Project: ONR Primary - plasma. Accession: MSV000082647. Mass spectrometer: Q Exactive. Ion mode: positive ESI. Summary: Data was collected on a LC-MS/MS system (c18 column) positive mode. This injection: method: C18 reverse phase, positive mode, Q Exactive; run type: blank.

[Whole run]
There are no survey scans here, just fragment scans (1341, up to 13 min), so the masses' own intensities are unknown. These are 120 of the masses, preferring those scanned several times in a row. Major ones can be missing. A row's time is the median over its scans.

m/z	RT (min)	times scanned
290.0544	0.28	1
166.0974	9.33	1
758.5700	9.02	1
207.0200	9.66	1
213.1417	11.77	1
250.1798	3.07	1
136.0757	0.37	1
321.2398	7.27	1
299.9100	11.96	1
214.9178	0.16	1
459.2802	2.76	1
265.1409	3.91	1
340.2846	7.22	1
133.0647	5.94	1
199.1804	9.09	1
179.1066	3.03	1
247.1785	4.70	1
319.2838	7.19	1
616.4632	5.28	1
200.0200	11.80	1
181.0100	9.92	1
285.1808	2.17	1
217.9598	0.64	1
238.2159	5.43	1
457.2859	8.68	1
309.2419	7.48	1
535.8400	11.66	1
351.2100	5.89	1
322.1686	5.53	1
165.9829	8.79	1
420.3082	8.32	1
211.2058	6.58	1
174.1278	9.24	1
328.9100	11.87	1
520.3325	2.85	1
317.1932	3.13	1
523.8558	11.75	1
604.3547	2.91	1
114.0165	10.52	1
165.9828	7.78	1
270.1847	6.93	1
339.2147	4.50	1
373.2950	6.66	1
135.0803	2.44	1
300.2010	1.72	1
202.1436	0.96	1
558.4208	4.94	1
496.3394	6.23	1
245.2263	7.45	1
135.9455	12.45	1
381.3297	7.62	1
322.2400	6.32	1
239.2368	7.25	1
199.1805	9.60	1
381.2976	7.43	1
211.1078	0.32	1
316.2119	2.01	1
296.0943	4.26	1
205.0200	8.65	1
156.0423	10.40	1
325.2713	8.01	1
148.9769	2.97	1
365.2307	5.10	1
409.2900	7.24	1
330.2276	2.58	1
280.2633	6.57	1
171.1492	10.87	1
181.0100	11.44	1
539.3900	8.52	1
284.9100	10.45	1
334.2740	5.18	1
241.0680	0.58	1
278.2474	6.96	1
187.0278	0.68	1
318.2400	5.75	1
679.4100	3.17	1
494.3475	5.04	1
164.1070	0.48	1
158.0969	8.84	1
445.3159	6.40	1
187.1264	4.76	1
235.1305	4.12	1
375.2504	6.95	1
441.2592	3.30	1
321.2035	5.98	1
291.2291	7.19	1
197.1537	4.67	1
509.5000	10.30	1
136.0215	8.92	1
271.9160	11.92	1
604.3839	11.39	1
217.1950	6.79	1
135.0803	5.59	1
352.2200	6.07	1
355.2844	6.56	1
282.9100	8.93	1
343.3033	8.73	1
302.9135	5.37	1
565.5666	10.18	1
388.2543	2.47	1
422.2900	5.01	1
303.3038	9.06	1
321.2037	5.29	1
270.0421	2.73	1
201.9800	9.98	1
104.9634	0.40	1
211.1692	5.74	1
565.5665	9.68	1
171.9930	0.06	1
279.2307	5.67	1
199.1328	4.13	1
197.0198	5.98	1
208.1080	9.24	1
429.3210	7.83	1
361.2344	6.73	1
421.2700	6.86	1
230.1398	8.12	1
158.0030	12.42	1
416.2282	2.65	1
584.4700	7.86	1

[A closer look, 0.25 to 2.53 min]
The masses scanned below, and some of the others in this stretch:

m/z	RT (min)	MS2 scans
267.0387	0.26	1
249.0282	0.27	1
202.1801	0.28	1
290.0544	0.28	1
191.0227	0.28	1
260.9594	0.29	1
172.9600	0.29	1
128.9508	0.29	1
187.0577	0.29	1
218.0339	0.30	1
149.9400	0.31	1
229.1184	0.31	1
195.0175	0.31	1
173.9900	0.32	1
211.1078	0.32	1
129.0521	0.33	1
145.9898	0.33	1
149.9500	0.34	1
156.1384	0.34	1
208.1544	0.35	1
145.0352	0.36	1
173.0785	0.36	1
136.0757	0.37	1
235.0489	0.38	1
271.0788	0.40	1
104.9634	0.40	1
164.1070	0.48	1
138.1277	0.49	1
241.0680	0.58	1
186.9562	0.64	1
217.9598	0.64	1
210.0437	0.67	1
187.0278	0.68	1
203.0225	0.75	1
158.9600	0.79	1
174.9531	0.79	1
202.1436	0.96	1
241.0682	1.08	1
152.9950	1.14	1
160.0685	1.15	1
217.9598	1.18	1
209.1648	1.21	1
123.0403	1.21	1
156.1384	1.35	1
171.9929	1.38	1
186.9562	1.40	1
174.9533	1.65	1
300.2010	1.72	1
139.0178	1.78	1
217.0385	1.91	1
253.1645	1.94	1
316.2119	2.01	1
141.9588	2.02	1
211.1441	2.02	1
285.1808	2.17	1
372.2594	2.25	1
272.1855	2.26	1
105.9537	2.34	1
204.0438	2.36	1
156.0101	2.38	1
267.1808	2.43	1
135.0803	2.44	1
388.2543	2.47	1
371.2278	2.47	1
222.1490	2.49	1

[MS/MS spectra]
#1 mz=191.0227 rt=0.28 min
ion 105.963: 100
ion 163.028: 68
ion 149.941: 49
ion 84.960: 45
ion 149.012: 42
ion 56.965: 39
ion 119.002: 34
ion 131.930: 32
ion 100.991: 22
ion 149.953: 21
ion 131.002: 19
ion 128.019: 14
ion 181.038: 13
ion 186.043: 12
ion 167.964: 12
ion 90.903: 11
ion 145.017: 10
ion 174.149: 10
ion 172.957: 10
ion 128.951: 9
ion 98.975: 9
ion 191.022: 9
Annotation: Probably not a sample metabolite as such: calcium adduct ion, CaC5H11O5+. (p = 0.56)

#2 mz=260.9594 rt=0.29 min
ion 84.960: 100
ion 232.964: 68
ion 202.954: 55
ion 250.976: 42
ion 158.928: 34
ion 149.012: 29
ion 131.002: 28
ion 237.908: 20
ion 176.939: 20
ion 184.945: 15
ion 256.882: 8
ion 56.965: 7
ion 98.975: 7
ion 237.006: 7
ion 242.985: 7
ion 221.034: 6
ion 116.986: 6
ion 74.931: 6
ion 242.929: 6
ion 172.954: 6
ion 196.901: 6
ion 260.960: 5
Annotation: Reads as inorganic or metal-containing ion. (p = 0.80)

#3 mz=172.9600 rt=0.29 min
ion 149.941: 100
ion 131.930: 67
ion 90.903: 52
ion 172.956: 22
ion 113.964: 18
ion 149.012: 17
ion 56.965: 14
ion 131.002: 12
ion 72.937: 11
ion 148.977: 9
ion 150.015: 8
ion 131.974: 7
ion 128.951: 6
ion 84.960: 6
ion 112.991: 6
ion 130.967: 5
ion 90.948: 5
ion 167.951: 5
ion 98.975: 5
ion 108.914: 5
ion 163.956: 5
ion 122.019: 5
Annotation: Reads as inorganic or metal-containing ion. (p = 0.80)

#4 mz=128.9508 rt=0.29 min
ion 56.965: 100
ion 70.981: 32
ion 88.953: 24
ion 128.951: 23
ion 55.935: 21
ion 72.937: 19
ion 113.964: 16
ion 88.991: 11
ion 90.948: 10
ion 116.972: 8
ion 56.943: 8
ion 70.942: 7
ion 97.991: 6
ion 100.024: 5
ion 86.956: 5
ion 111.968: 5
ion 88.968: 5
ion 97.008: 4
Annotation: Reads as inorganic or metal-containing ion. (p = 0.80)

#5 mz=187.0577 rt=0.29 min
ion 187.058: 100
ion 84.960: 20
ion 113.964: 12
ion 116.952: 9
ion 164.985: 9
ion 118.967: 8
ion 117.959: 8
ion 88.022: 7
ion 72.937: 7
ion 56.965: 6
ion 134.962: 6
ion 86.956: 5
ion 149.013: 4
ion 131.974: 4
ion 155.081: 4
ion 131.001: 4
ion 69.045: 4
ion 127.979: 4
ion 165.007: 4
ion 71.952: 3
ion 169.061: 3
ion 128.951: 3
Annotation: Best ion formula, uncertain: C6H12NaO5+. The call may need more than this one scan.

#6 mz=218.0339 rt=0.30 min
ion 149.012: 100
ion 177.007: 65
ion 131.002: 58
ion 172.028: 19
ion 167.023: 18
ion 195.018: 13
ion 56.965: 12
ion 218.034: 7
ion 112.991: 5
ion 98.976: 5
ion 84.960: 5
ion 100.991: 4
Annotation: Reads as metal adduct ion. (p = 0.84)

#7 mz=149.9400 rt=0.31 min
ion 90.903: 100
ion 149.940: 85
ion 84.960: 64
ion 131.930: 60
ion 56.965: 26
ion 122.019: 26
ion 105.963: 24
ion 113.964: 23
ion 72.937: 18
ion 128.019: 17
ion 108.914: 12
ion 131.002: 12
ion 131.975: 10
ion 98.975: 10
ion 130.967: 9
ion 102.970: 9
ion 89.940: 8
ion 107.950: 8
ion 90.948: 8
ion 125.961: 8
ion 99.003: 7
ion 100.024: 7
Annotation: Reads as inorganic or metal-containing ion. (p = 0.80)

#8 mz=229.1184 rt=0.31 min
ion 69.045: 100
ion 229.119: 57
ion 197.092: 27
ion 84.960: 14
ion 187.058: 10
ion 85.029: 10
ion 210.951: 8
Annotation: Best ion formula, uncertain: C10H17N2O4+. (p = 0.82). Likely class: Organooxygen compounds.
Peak assignments: 229.119: C10H17N2O4+ (precursor); 197.092: C9H13N2O3+ (loss of CH4O); 85.029: C4H5O2+; 69.045: C3H5N2+

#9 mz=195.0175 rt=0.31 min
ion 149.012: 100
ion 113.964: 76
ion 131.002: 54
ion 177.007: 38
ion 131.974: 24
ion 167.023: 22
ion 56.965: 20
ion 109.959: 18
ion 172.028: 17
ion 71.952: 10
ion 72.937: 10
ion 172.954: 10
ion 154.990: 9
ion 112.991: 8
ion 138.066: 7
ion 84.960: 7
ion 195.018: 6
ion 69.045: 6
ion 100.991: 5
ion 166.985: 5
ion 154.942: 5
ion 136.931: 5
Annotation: Reads as metal adduct ion. (p = 0.57)

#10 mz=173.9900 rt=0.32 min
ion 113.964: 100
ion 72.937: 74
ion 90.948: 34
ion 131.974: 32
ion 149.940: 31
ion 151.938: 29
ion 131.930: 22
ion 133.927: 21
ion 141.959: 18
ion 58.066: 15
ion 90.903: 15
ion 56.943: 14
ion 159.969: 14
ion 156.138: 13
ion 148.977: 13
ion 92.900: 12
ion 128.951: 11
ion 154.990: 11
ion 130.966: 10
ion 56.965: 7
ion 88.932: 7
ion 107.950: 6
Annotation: Reads as inorganic or metal-containing ion. (p = 0.80)

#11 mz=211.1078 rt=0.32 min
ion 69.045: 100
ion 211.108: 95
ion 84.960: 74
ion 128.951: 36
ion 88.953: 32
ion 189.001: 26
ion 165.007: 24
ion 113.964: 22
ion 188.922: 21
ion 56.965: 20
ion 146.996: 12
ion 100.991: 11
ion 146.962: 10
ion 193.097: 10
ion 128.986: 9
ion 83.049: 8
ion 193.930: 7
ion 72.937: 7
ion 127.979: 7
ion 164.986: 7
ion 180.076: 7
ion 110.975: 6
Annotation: C10H15N2O3+; most likely C10H14N2O3 as [M+H]+. No structure assigned. Much of the strong signal is not assigned to this ion.

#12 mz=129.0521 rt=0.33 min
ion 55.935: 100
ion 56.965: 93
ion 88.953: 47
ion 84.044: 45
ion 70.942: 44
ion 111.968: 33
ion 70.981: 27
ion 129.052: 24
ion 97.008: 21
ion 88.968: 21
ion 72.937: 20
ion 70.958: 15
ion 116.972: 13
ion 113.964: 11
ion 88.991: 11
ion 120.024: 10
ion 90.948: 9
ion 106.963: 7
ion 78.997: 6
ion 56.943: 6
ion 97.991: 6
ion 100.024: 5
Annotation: Best ion formula, uncertain: C4H10NaO3+. The call may need more than this one scan. Much of the strong signal is not assigned to this ion.

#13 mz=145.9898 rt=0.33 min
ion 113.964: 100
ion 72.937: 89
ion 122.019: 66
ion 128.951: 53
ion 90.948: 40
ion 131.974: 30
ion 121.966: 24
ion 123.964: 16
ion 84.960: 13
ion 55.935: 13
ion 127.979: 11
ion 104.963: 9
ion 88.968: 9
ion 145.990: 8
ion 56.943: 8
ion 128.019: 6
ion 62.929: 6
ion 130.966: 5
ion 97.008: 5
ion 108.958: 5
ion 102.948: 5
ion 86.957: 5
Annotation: Reads as inorganic or metal-containing ion. (p = 0.80)

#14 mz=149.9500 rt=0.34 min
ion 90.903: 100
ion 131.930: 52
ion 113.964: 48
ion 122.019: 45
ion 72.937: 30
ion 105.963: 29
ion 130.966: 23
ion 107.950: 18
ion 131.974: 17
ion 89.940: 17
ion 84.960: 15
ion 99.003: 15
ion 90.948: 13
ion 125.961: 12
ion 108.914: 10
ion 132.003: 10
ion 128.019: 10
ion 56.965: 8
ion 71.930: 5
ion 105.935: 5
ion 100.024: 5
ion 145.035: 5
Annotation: Reads as inorganic or metal-containing ion. (p = 0.80)

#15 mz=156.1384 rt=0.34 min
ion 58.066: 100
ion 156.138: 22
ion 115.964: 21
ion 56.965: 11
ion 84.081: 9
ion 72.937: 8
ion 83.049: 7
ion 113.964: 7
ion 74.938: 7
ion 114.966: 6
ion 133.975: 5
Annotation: [M+H]+ of C9H17NO; probably Triacetonamine, CC1(C)CC(=O)CC(C)(C)N1 or a near isomer. (p = 0.87). Likely class: Piperidines.
Structure candidates for C9H17NO [M+H]+, most likely first: Triacetonamine, CC1(C)CC(=O)CC(C)(C)N1, p=42%; none of these, p=58%
Peak assignments: 156.138: C9H18NO+ (precursor); 84.081: C5H10N+ (loss of C4H8O); 83.049: C5H7O+ (loss of C4H11N); 58.066: C3H8N+ (loss of C6H10O)

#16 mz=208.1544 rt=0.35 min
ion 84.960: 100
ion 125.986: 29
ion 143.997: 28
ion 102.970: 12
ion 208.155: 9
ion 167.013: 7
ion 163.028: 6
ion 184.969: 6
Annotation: Best ion formula, uncertain: C9H22NO4+. The call may need more than this one scan. Much of the strong signal is not assigned to this ion.

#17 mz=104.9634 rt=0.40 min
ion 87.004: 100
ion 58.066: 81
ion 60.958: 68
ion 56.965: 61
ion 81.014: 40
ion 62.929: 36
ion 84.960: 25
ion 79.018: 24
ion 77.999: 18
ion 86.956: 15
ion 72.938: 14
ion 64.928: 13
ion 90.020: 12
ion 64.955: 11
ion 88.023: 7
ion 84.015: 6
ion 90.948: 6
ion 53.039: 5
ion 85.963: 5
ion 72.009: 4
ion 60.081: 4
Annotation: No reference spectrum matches. No confident formula. Neutral losses: CH4O to 72.938.

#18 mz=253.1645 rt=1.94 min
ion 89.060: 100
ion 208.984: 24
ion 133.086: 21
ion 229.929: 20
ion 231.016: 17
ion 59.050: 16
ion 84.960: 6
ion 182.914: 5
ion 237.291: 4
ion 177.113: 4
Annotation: C11H25O6+; most likely C11H24O6 as [M+H]+. No structure assigned. (p = 0.97).
Peak assignments: 133.086: C6H13O3+; 89.060: C4H9O2+; 59.050: C3H7O+

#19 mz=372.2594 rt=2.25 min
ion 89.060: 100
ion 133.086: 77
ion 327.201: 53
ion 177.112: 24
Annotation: C16H38NO8+; most likely C16H34O8 as [M+NH4]+. No structure assigned. (p = 0.95). Likely class: Organooxygen compounds.
Structure candidates for C16H34O8 [M+NH4]+, most likely first: CCOCCOCCOCCOCCOCCOCCOCCO, p=20%; none of these, p=80%
Peak assignments: 327.201: C14H31O8+ (loss of C2H7N); 177.112: C8H17O4+; 133.086: C6H13O3+; 89.060: C4H9O2+

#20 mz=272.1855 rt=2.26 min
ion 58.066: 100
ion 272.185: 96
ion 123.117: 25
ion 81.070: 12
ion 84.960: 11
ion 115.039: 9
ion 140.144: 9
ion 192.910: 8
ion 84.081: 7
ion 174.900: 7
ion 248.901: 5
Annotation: C14H26NO4+; most likely C14H25NO4 as [M+H]+. No structure assigned. (p = 0.96). Likely class: Fatty Acyls.
Structure candidates for C14H25NO4 [M+H]+, most likely first: COC(=O)CCC(=O)OC1CC(C)(C)NC(C)(C)C1, p=25%; CC1(C)CC(OC(=O)CCCC(=O)O)CC(C)(C)N1, p=23%; CC(CC(=O)OC1CC(C)(C)NC(C)(C)C1)C(=O)O, p=4%; none of these, p=48%
Peak assignments: 272.185: C14H26NO4+ (precursor); 140.144: C9H18N+; 123.117: C9H15+; 115.039: C5H7O3+; 84.081: C5H10N+; 81.070: C6H9+; 58.066: C3H8N+

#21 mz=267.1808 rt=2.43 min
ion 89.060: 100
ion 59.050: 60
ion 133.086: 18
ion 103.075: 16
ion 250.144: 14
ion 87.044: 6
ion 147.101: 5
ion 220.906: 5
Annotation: C12H27O6+; most likely C12H26O6 as [M+H]+. No structure assigned. (p = 0.98).
Structure candidates for C12H26O6 [M+H]+, most likely first: CC(O)COCCOCCOCCOCC(C)O, p=8%; CC(CO)OCCOCCOCCOC(C)CO, p=5%; OCCCOCCOCCOCCOCCCO, p=5%; CC(CO)OCC(C)OCCOCCOCCO (in silico), p=4%; CC(O)COC(C)COCCOCCOCCO (in silico), p=3%; none of these, p=75%
Peak assignments: 147.101: C7H15O3+; 133.086: C6H13O3+; 103.075: C5H11O2+; 89.060: C4H9O2+; 87.044: C4H7O2+; 59.050: C3H7O+

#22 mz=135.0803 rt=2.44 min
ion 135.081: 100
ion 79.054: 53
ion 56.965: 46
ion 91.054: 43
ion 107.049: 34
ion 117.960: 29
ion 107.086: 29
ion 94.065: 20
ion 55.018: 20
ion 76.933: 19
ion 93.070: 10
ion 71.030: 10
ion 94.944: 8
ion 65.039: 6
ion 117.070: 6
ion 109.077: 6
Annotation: Ion formula C9H11O+; adduct and structure open. (p = 1.00).
Peak assignments: 135.081: C9H11O+ (precursor); 117.070: C9H9+ (loss of H2O); 107.086: C8H11+ (loss of CO); 107.049: C7H7O+ (loss of C2H4); 93.070: C7H9+ (loss of C2H2O); 91.054: C7H7+ (loss of C2H4O); 79.054: C6H7+ (loss of C3H4O); 65.039: C5H5+ (loss of C4H6O); 55.018: C3H3O+ (loss of C6H8)

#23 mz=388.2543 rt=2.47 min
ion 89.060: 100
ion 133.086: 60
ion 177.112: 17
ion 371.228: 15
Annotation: Best structure, with high confidence: Octaethylene glycol, OCCOCCOCCOCCOCCOCCOCCOCCO (C16H34O9, [M+NH4]+). (p = 0.90).
Structure candidates for C16H34O9 [M+NH4]+, most likely first: Octaethylene glycol, OCCOCCOCCOCCOCCOCCOCCOCCO, p=90%; none of these, p=10%
Peak assignments: 371.228: C16H35O9+ (loss of NH3); 177.112: C8H17O4+ from *CCOCCOCCOCCO; 133.086: C6H13O3+ from *CCOCCOCCO; 89.060: C4H9O2+ from *CCOCCO

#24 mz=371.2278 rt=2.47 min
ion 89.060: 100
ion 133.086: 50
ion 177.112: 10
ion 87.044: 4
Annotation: Elutes with scan 23, and the two masses fit one molecule, C16H34O9, as [M+NH4]+ there and [M+H]+ here. Best structure, with high confidence: Octaethylene glycol, OCCOCCOCCOCCOCCOCCOCCOCCO (C16H34O9, [M+H]+). (p = 0.92). Likely class: Organooxygen compounds.
Structure candidates for C16H34O9 [M+H]+, most likely first: Octaethylene glycol, OCCOCCOCCOCCOCCOCCOCCOCCO, p=92%; none of these, p=8%
Peak assignments: 177.112: C8H17O4+ from *CCOCCOCCOCCO; 133.086: C6H13O3+ from *CCOCCOCCO; 89.060: C4H9O2+ from *CCOCCO; 87.044: C4H7O2+

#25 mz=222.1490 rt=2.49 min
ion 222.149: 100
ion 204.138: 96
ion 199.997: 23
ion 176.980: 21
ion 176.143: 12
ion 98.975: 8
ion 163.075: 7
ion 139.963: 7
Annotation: Ion formula C13H20NO2+; adduct and structure open. (p = 0.93).
Peak assignments: 222.149: C13H20NO2+ (precursor); 204.138: C13H18NO+ (loss of H2O); 176.143: C12H18N+ (loss of CH2O2); 163.075: C10H11O2+ (loss of C3H9N)

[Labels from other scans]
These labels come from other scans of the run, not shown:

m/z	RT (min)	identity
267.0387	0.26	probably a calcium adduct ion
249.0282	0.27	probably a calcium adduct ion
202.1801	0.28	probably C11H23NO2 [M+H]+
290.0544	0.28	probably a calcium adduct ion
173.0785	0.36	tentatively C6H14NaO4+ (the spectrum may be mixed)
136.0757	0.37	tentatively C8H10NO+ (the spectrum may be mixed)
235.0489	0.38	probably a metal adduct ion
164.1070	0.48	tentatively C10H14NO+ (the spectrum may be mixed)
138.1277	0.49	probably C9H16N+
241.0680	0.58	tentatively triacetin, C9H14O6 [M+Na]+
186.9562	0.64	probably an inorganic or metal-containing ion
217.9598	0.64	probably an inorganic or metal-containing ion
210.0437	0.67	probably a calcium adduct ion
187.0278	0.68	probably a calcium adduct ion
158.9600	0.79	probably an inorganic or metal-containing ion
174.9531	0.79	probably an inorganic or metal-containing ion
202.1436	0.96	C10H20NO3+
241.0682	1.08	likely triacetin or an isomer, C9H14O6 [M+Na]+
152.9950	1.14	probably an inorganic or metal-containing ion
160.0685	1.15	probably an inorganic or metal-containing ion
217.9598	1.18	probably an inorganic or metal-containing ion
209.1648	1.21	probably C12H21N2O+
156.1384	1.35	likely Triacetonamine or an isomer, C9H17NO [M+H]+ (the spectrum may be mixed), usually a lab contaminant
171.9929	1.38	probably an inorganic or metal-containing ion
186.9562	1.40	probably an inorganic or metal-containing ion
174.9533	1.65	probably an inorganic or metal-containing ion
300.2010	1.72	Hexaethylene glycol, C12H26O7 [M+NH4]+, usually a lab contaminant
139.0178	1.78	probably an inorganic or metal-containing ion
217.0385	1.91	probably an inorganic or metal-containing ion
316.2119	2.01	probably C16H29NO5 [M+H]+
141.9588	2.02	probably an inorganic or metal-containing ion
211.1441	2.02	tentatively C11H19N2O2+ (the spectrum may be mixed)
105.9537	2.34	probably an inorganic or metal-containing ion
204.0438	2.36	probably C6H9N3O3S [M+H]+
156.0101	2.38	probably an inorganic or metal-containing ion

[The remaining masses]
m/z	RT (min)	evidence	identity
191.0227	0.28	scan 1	probably a calcium adduct ion
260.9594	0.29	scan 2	probably an inorganic or metal-containing ion
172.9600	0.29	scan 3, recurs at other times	probably an inorganic or metal-containing ion (perhaps background, or a peak's tail)
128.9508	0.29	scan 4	probably an inorganic or metal-containing ion
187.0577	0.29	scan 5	tentatively C6H12NaO5+
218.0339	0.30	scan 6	probably a metal adduct ion
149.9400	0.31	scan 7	probably an inorganic or metal-containing ion
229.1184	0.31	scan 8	tentatively C10H17N2O4+
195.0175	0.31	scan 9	probably a metal adduct ion
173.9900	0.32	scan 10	probably an inorganic or metal-containing ion
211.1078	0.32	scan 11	probably C10H14N2O3 [M+H]+ (the spectrum may be mixed)
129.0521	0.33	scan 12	tentatively C4H10NaO3+ (the spectrum may be mixed)
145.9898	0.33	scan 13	probably an inorganic or metal-containing ion
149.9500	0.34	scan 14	probably an inorganic or metal-containing ion
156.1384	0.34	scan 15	likely Triacetonamine or an isomer, C9H17NO [M+H]+, usually a lab contaminant
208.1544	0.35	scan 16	tentatively C9H22NO4+ (the spectrum may be mixed)
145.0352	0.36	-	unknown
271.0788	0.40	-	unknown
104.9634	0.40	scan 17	unknown
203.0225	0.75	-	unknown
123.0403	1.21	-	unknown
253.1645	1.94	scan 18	probably C11H24O6 [M+H]+
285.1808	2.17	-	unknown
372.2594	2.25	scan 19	probably C16H34O8 [M+NH4]+
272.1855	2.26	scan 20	probably C14H25NO4 [M+H]+
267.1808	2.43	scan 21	probably C12H26O6 [M+H]+
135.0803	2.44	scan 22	C9H11O+
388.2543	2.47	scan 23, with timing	probably [M+NH4]+ of the molecule that gives 371.2278 (Octaethylene glycol), usually a lab contaminant
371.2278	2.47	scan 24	Octaethylene glycol, C16H34O9 [M+H]+, usually a lab contaminant
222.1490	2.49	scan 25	C13H20NO2+

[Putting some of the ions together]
- At 2.47 min, 2 masses probably come from one molecule, Octaethylene glycol (C16H34O9), usually a lab contaminant: 371.2278 [M+H]+ and 388.2543 [M+NH4]+.